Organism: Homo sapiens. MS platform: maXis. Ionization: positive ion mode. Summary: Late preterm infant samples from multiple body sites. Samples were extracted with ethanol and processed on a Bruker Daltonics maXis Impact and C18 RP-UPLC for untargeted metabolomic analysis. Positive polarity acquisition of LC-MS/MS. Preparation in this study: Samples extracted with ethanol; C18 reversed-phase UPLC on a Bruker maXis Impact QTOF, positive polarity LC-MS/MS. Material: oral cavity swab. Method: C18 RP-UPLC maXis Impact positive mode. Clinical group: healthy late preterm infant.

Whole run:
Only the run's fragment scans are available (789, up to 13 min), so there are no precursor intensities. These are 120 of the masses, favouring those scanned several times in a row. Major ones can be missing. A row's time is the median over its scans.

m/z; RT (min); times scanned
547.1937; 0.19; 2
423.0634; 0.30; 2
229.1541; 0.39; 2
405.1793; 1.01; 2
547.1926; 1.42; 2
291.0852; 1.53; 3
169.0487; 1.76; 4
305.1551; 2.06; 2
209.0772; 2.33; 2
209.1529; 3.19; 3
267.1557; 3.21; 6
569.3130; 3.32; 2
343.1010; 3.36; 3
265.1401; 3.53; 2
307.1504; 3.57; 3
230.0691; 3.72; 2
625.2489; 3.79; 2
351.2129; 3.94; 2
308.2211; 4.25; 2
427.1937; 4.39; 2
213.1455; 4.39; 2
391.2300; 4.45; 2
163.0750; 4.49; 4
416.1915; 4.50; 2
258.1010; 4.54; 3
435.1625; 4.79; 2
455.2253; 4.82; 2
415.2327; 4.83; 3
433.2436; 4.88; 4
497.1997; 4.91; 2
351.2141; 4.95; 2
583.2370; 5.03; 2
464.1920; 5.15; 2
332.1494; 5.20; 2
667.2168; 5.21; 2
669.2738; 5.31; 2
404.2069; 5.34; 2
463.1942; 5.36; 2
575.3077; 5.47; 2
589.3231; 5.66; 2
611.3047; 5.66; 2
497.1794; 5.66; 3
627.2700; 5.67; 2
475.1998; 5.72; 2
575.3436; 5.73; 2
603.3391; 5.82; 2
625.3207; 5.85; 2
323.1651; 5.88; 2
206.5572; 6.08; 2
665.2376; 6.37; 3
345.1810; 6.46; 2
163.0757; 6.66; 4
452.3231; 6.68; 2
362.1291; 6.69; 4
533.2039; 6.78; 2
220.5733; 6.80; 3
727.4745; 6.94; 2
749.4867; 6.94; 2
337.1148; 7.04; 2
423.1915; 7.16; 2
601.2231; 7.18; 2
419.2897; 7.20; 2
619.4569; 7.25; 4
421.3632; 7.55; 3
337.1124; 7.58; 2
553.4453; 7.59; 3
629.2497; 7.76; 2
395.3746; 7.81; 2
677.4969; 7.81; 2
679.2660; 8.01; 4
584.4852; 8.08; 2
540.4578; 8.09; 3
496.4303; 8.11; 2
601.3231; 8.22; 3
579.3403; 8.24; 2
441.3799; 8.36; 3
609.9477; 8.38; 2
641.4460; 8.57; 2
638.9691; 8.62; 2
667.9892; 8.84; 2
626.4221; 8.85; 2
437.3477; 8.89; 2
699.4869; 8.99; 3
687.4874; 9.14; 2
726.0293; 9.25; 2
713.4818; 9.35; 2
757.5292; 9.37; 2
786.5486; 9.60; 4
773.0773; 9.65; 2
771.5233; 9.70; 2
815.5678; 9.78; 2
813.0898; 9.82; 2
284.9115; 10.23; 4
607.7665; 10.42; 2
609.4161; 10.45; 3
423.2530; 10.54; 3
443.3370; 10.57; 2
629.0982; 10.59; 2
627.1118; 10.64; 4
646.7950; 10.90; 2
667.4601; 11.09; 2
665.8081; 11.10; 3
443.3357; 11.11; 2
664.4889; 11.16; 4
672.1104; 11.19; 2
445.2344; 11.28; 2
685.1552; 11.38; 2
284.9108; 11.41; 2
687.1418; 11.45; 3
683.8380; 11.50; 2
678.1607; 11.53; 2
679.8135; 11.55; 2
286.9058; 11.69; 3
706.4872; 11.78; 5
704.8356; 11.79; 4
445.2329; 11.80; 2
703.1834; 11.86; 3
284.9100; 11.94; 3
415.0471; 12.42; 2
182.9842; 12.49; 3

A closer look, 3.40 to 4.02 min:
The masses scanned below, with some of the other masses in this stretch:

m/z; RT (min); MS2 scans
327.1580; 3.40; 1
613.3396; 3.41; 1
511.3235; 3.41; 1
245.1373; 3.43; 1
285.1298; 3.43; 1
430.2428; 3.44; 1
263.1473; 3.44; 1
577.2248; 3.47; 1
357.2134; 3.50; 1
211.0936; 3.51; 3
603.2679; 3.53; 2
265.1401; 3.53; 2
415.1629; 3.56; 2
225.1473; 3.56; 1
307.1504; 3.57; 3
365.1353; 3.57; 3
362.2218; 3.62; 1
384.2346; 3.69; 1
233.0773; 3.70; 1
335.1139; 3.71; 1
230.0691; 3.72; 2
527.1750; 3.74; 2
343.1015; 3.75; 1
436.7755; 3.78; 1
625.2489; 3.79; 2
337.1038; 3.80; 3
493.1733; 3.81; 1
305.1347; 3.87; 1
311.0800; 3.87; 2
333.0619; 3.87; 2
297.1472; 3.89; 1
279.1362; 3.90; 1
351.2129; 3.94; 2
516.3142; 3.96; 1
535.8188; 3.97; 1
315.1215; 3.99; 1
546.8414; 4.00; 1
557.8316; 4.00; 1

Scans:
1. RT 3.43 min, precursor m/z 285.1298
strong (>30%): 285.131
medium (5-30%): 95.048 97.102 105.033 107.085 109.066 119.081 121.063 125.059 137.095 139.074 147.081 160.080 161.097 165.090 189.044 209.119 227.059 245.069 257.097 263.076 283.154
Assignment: Ion formula C12H22NaO6+; adduct and structure open. This ion alone may not settle the call.
Fragment ions:
  285.131 = precursor
  257.097 = C10H18NaO6+ (C2H4 lost)
  209.119 = C12H17O3+
  161.097 = C11H13O+
  147.081 = C10H11O+
  109.066 = C7H9O+
  107.085 = C8H11+
  97.102 = C7H13+ (C5H9NaO6 lost)

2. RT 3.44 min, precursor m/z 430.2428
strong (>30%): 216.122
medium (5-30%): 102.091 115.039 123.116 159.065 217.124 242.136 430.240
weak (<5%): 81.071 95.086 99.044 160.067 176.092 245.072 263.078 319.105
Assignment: [M+H]+ of C21H35NO8, probably COC(=O)CCC(=O)OCCN1C(C)(C)CC(OC(=O)CCC(=O)OC)CC1(C)C. Class: Carboxylic acids and derivatives.
Candidates for C21H35NO8 [M+H]+, with the chance of each:
  COC(=O)CCC(=O)OCCN1C(C)(C)CC(OC(=O)CCC(=O)OC)CC1(C)C (78%)
  other (22%)
Fragment ions:
  430.240 = precursor
  263.078 = C10H15O8+ (C11H21N lost)
  242.136 = C12H20NO4+ (C9H16O4 lost)
  216.122 = C10H18NO4+
  159.065 = C7H11O4+ (*CCOC(=O)CCC(=O)OC)
  123.116 = C9H15+
  115.039 = C5H7O3+ (*C(=O)CCC(=O)OC)
  102.091 = C5H12NO+
  99.044 = C5H7O2+

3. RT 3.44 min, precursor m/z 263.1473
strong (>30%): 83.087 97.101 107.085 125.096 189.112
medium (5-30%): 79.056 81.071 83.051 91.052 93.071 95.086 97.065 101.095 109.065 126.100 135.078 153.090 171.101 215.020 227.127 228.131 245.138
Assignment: Tentative: MG 9:1;O2 (C12H22O6, [M+H]+). The places of the oxygens and of any double bond are not determined.
Fragment ions:
  245.138 = C12H21O5+ (H2O lost)
  227.127 = C12H19O4+ (2 H2O lost)
  189.112 = C9H17O4+ (C3H6O2 lost)
  171.101 = C9H15O3+ (C3H8O3 lost)
  153.090 = C9H13O2+
  125.096 = C8H13O+ (C4H10O5 lost)
  107.085 = C8H11+
  97.101 = C7H13+ (C5H10O6 lost)
  95.086 = C7H11+ (C5H12O6 lost)
  93.071 = C7H9+
  83.087 = C6H11+ (C6H12O6 lost)
  83.051 = C5H7O+ (C7H16O5 lost)
  81.071 = C6H9+ (C6H14O6 lost)
  79.056 = C6H7+

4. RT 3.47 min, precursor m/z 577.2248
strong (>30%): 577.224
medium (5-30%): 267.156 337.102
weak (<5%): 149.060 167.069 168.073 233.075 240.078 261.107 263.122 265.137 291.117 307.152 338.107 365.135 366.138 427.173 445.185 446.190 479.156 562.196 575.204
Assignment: Tentatively Ssioriside, COc1cc(CC(CO)C(COC2OCC(O)C(O)C2O)Cc2cc(OC)c(O)c(OC)c2)cc(OC)c1O or a related isomer (C27H38O12, [M+Na]+). Class: Lignan glycosides. This ion alone may not settle the call.
Fragment ions:
  577.224 = precursor
  365.135 = C20H22NaO5+
  337.102 = C18H18NaO5+
  261.107 = C13H18NaO4+
  149.060 = C9H9O2+

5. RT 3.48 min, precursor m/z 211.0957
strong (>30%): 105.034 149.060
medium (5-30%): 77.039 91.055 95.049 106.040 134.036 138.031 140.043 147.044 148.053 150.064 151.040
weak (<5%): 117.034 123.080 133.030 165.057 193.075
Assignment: [M+H]+ of C11H14O4, probably 2-(2-Hydroxyethoxy)ethyl benzoate, O=C(OCCOCCO)c1ccccc1.
Candidates for C11H14O4 [M+H]+, with the chance of each:
  2-(2-Hydroxyethoxy)ethyl benzoate, O=C(OCCOCCO)c1ccccc1 (72%)
  other (28%)
Fragment ions:
  151.040 = C8H7O3+ (C3H8O lost)
  149.060 = C9H9O2+ (*CCOC(=O)c1ccccc1)
  147.044 = C9H7O2+
  133.030 = C8H5O2+
  123.080 = C8H11O+ (C3H4O3 lost)
  117.034 = C8H5O+
  105.034 = C7H5O+ benzoyl
  95.049 = C6H7O+ (C5H8O3 lost)
  91.055 = C7H7+ (C4H8O4 lost)
  77.039 = C6H5+ phenyl

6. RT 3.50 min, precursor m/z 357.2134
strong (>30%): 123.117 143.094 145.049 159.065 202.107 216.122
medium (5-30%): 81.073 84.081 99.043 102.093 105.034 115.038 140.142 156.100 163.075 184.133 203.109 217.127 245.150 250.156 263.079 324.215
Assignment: Likely magnesium adduct ion: MgC17H34N2O2Cl+.

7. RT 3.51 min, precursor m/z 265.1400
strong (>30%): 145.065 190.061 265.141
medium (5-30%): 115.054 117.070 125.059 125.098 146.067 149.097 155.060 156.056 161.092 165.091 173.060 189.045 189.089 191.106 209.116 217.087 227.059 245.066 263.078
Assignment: C13H22NaO4+; most likely C13H22O4 as [M+Na]+. No structure assigned. A better scan would help confirm this.
Fragment ions:
  265.141 = precursor
  165.091 = C10H13O2+
  161.092 = C9H14NaO+ (C4H8O3 lost)
  149.097 = C10H13O+
  145.065 = C10H9O+
  117.070 = C9H9+
  115.054 = C9H7+

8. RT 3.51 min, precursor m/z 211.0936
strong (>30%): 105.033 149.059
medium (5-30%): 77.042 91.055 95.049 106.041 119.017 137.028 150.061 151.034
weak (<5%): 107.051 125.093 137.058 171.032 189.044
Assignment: Tentatively Azelaic acid, O=C(O)CCCCCCCC(=O)O (C9H16O4, [M+Na]+). This ion alone may not settle the call.
Fragment ions:
  125.093 = C6H14NaO+ (C3H2O3 lost)
  105.033 = C7H5O+
  95.049 = C6H7O+
  91.055 = C7H7+

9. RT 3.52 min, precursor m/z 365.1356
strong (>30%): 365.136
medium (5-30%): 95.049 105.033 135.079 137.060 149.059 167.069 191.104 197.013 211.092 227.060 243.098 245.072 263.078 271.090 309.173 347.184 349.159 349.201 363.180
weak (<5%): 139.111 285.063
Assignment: Tentative composition C20H22NaO5+. A better scan would help confirm this.

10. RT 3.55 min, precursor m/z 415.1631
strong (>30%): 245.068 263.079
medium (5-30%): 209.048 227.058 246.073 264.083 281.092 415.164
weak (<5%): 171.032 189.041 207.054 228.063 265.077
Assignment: Tentative composition C19H27O10+. May be an in-source fragment. Some main peaks are unassigned, so the spectrum may be mixed.

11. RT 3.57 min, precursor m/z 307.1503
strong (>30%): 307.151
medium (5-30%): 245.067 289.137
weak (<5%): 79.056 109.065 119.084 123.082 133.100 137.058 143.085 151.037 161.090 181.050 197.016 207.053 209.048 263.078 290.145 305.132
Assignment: Ion formula C15H24NaO5+; adduct and structure open. A better scan would help confirm this.

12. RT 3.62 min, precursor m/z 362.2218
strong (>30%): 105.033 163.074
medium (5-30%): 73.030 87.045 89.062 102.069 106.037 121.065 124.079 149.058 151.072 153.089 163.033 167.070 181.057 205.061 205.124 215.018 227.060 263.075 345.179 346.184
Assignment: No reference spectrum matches. Formula: undetermined. Fragments with one fitting formula: 87.045 C4H7O2+, 73.030 C3H5O2+.

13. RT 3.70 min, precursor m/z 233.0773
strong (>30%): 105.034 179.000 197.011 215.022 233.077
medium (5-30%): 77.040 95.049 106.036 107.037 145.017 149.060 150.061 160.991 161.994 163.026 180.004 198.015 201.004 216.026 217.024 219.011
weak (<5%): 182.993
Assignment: Ion formula C11H14NaO4+; adduct and structure open. This ion alone may not settle the call. Some main peaks are unassigned, so the spectrum may be mixed.

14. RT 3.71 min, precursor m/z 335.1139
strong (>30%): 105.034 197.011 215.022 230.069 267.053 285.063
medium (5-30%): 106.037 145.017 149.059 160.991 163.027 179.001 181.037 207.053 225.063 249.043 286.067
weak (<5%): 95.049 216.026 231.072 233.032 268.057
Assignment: Likely metal adduct ion.

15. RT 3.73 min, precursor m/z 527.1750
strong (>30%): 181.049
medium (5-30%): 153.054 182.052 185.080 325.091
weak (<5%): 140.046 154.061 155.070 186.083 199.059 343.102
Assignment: Tentatively COc1cc(C(=O)OCC2OC(Oc3cc(OC)c(OC)c(OC)c3)C(O)C(O)C2O)cc(OC)c1O or a related isomer (C24H30O13, [M+H]+). Class: Tannins.
Candidates for C24H30O13 [M+H]+, with the chance of each:
  COc1cc(C(=O)OCC2OC(Oc3cc(OC)c(OC)c(OC)c3)C(O)C(O)C2O)cc(OC)c1O (12%)
  COc1cc(OC)c(OC2OC(COC(=O)c3cc(OC)c(O)c(OC)c3)C(O)C(O)C2O)c(OC)c1 (in silico) (4%)
  other (84%)
Fragment ions:
  325.091 = C15H17O8+
  199.059 = C9H11O5+
  185.080 = C9H13O4+
  181.049 = C9H9O4+
  153.054 = C8H9O3+

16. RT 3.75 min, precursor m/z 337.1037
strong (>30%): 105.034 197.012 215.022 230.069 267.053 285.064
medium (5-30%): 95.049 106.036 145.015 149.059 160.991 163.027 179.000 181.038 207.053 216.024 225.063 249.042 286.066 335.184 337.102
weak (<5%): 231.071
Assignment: [M+Na]+ of C18H18O5, probably Diethylene glycol dibenzoate, O=C(OCCOCCOC(=O)c1ccccc1)c1ccccc1. Some main peaks are unassigned, so the spectrum may be mixed.

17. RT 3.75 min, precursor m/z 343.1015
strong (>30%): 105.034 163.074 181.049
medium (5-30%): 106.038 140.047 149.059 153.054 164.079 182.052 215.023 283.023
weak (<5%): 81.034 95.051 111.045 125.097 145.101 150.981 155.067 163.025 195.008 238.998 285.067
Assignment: Tentatively COc1cc(C(=O)OCC2OC(O)C(O)C(O)C2O)cc(OC)c1O or a related isomer (C15H20O10, [M+H-H2O]+). A better scan would help confirm this.
Candidates for C15H20O10 [M+H-H2O]+, with the chance of each:
  COc1cc(C(=O)OCC2OC(O)C(O)C(O)C2O)cc(OC)c1O (24%)
  Benzoic acid + 1O, 2MeO, O-Hex, COc1cc(C(=O)OC2OC(CO)C(O)C(O)C2O)cc(OC)c1O (7%)
  COc1cc(C(=O)OC2C(O)OC(CO)C(O)C2O)cc(OC)c1O (4%)
  COc1cc(C(=O)OC2C(O)C(O)OC(CO)C2O)cc(OC)c1O (in silico) (3%)
  other (62%)
Fragment ions:
  181.049 = C9H9O4+ (C6H10O5 lost)
  163.074 = C10H11O2+ (C5H8O7 lost)
  153.054 = C8H9O3+ (C7H10O6 lost)
  149.059 = C9H9O2+ (C6H10O7 lost)
  125.097 = C8H13O+
  105.034 = C7H5O+
  95.051 = C6H7O+

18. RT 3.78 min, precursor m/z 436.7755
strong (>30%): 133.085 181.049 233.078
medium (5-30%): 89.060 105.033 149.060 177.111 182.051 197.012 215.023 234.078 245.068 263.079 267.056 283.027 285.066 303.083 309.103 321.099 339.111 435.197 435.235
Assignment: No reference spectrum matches. Formula: undetermined. Fragments with one fitting formula: 89.060 C4H9O2+. Often a marker: 89.060 (polyethylene glycol unit); isomers are possible.

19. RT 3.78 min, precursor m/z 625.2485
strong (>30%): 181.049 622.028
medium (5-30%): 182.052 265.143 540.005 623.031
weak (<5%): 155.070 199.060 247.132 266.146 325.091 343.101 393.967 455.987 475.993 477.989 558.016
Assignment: Tentative composition C30H41O14+. Some main peaks are unassigned, so the spectrum may be mixed.

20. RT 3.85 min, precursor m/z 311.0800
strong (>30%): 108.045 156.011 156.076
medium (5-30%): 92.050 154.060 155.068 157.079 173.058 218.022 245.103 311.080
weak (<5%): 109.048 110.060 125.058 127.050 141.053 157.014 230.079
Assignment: [M+H]+ of C12H14N4O4S, probably Sulfadimethoxine, COc1cc(NS(=O)(=O)c2ccc(N)cc2)nc(OC)n1. Class: Benzene and substituted derivatives.
Candidates for C12H14N4O4S [M+H]+, with the chance of each:
  Sulfadimethoxine, COc1cc(NS(=O)(=O)c2ccc(N)cc2)nc(OC)n1 (79%)
  sulphamoprine, COc1cc(OC)nc(NS(=O)(=O)c2ccc(N)cc2)n1 (9%)
  Sulfadoxine, COc1ncnc(NS(=O)(=O)c2ccc(N)cc2)c1OC (5%)
  other (7%)
Fragment ions:
  311.080 = precursor
  245.103 = C12H13N4O2+ (H2O2S lost)
  156.076 = C6H10N3O2+ (*Nc1cc(OC)nc(OC)n1)
  156.011 = C6H6NO2S+ (*S(=O)(=O)c1ccc(N)cc1)
  154.060 = C6H8N3O2+ (*Nc1cc(OC)nc(OC)n1)
  108.045 = C6H6NO+
  92.050 = C6H6N+ (*c1ccc(N)cc1)

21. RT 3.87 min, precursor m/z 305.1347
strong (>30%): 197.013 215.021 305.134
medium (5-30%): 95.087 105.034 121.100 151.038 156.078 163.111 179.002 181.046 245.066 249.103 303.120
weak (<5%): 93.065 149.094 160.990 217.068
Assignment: Tentative composition C15H22NaO5+. A better scan would help confirm this.

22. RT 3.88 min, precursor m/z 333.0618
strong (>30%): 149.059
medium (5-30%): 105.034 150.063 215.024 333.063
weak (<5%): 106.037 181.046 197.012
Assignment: Appears at about the same time as scan 20, and the two masses fit one molecule, C12H14N4O4S, as [M+H]+ there and [M+Na]+ here. [M+Na]+ of C12H14N4O4S, probably Sulfadimethoxine, COc1cc(NS(=O)(=O)c2ccc(N)cc2)nc(OC)n1. Class: Benzene and substituted derivatives. This ion alone may not settle the call.
Fragment ions:
  333.063 = precursor
  105.034 = C7H5O+

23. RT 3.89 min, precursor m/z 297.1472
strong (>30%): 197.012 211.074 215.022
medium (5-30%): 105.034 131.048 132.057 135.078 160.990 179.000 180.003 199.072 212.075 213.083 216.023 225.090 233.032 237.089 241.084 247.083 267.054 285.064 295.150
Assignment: Ion formula C19H21O3+; adduct and structure open. A better scan would help confirm this. Some main peaks are unassigned, so the spectrum may be mixed.

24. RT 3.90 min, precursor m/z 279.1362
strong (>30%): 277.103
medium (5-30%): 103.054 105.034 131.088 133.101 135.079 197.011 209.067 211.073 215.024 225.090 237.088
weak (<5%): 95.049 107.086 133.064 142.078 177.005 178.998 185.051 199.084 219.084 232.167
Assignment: Tentative composition C19H19O2+. This ion alone may not settle the call. Some main peaks are unassigned, so the spectrum may be mixed.

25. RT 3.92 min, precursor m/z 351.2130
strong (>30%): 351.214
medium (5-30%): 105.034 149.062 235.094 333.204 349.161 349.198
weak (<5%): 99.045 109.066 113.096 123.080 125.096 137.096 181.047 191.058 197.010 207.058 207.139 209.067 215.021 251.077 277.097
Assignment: Ion formula C20H31O5+; adduct and structure open. A better scan would help confirm this.

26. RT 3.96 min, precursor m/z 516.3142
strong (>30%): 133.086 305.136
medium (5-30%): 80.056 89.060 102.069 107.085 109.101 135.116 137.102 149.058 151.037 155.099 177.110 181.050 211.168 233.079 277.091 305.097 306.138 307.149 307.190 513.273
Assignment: Tentative composition C26H46NO9+. A better scan would help confirm this. Some main peaks are unassigned, so the spectrum may be mixed.

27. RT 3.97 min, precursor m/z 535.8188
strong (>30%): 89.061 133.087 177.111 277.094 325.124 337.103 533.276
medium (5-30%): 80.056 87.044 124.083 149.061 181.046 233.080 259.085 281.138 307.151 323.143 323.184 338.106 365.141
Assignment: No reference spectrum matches. Formula: undetermined. Fragments with one fitting formula: 89.061 C4H9O2+, 87.044 C4H7O2+. Often a marker: 89.061 (polyethylene glycol unit); isomers are possible.

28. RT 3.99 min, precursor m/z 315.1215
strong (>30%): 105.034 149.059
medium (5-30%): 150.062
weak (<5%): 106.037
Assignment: [M+H]+ of C18H18O5, probably Diethylene glycol dibenzoate, O=C(OCCOCCOC(=O)c1ccccc1)c1ccccc1. A better scan would help confirm this.
Candidates for C18H18O5 [M+H]+, with the chance of each:
  Diethylene glycol dibenzoate, O=C(OCCOCCOC(=O)c1ccccc1)c1ccccc1 (83%)
  other (17%)
Fragment ions:
  149.059 = C9H9O2+ (*CCOC(=O)c1ccccc1)
  105.034 = C7H5O+ benzoyl

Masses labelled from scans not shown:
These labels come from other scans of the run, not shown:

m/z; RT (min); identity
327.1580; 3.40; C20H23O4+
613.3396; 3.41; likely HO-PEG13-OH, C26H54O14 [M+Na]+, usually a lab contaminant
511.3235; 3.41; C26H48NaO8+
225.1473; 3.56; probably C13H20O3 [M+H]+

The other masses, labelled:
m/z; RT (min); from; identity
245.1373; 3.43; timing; probably [M+H-H2O]+ of the molecule that gives 263.1473 (tentatively MG 9:1;O2 or an isomer)
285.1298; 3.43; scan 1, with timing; probably [M+Na]+ of the molecule that gives 263.1473 (tentatively MG 9:1;O2 or an isomer)
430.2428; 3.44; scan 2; likely COC(=O)CCC(=O)OCCN1C(C)(C)CC(OC(=O)CCC(=O)OC)CC1(C)C, C21H35NO8 [M+H]+, usually a lab contaminant
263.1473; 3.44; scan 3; tentatively MG 9:1;O2 or an isomer, C12H22O6 [M+H]+
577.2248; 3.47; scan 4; tentatively Ssioriside or an isomer, C27H38O12 [M+Na]+
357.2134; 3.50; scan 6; probably a magnesium adduct ion
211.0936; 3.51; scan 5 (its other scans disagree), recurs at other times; likely 2-(2-Hydroxyethoxy)ethyl benzoate, C11H14O4 [M+H]+, usually a lab contaminant (perhaps background, or a peak's tail)
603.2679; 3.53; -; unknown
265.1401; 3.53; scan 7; probably C13H22O4 [M+Na]+
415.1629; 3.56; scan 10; tentatively C19H27O10+ (the spectrum may be mixed)
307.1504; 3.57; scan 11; probably C15H24NaO5+
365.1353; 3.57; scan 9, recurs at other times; tentatively C20H22NaO5+ (perhaps background, or a peak's tail)
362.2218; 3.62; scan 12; unknown
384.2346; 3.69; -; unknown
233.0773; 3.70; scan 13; probably C11H14NaO4+ (the spectrum may be mixed)
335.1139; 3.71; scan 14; probably a metal adduct ion
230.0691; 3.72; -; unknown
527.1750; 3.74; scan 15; tentatively COc1cc(C(=O)OCC2OC(Oc3cc(OC)c(OC)c(OC)c3)C(O)C(O)C2O)cc(OC)c1O or an isomer, C24H30O13 [M+H]+
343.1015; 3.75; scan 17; tentatively COc1cc(C(=O)OCC2OC(O)C(O)C(O)C2O)cc(OC)c1O or an isomer, C15H20O10 [M+H-H2O]+
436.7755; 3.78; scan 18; unknown
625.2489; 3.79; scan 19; tentatively C30H41O14+ (the spectrum may be mixed)
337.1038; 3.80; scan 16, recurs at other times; likely Diethylene glycol dibenzoate, C18H18O5 [M+Na]+ (the spectrum may be mixed), usually a lab contaminant (perhaps background, or a peak's tail)
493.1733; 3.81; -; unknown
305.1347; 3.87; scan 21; tentatively C15H22NaO5+
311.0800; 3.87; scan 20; likely Sulfadimethoxine, C12H14N4O4S [M+H]+, often an added standard
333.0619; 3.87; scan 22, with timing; probably [M+Na]+ of the molecule that gives 311.0800 (likely Sulfadimethoxine), often an added standard
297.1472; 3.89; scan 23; probably C19H21O3+ (the spectrum may be mixed)
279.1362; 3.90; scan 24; tentatively C19H19O2+ (the spectrum may be mixed)
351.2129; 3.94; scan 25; probably C20H31O5+
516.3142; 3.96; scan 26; tentatively C26H46NO9+ (the spectrum may be mixed)
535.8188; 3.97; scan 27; unknown
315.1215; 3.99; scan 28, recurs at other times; likely Diethylene glycol dibenzoate, C18H18O5 [M+H]+, usually a lab contaminant (perhaps background, or a peak's tail)
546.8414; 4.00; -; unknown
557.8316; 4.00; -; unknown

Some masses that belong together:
- At 3.44 min, 3 masses probably come from one molecule, tentatively MG 9:1;O2 or an isomer (C12H22O6): 263.1473 [M+H]+, 285.1298 [M+Na]+ and 245.1373 [M+H-H2O]+.
- At 3.87 min, 2 masses probably come from one molecule, likely Sulfadimethoxine (C12H14N4O4S), often an added standard: 311.0800 [M+H]+ and 333.0619 [M+Na]+.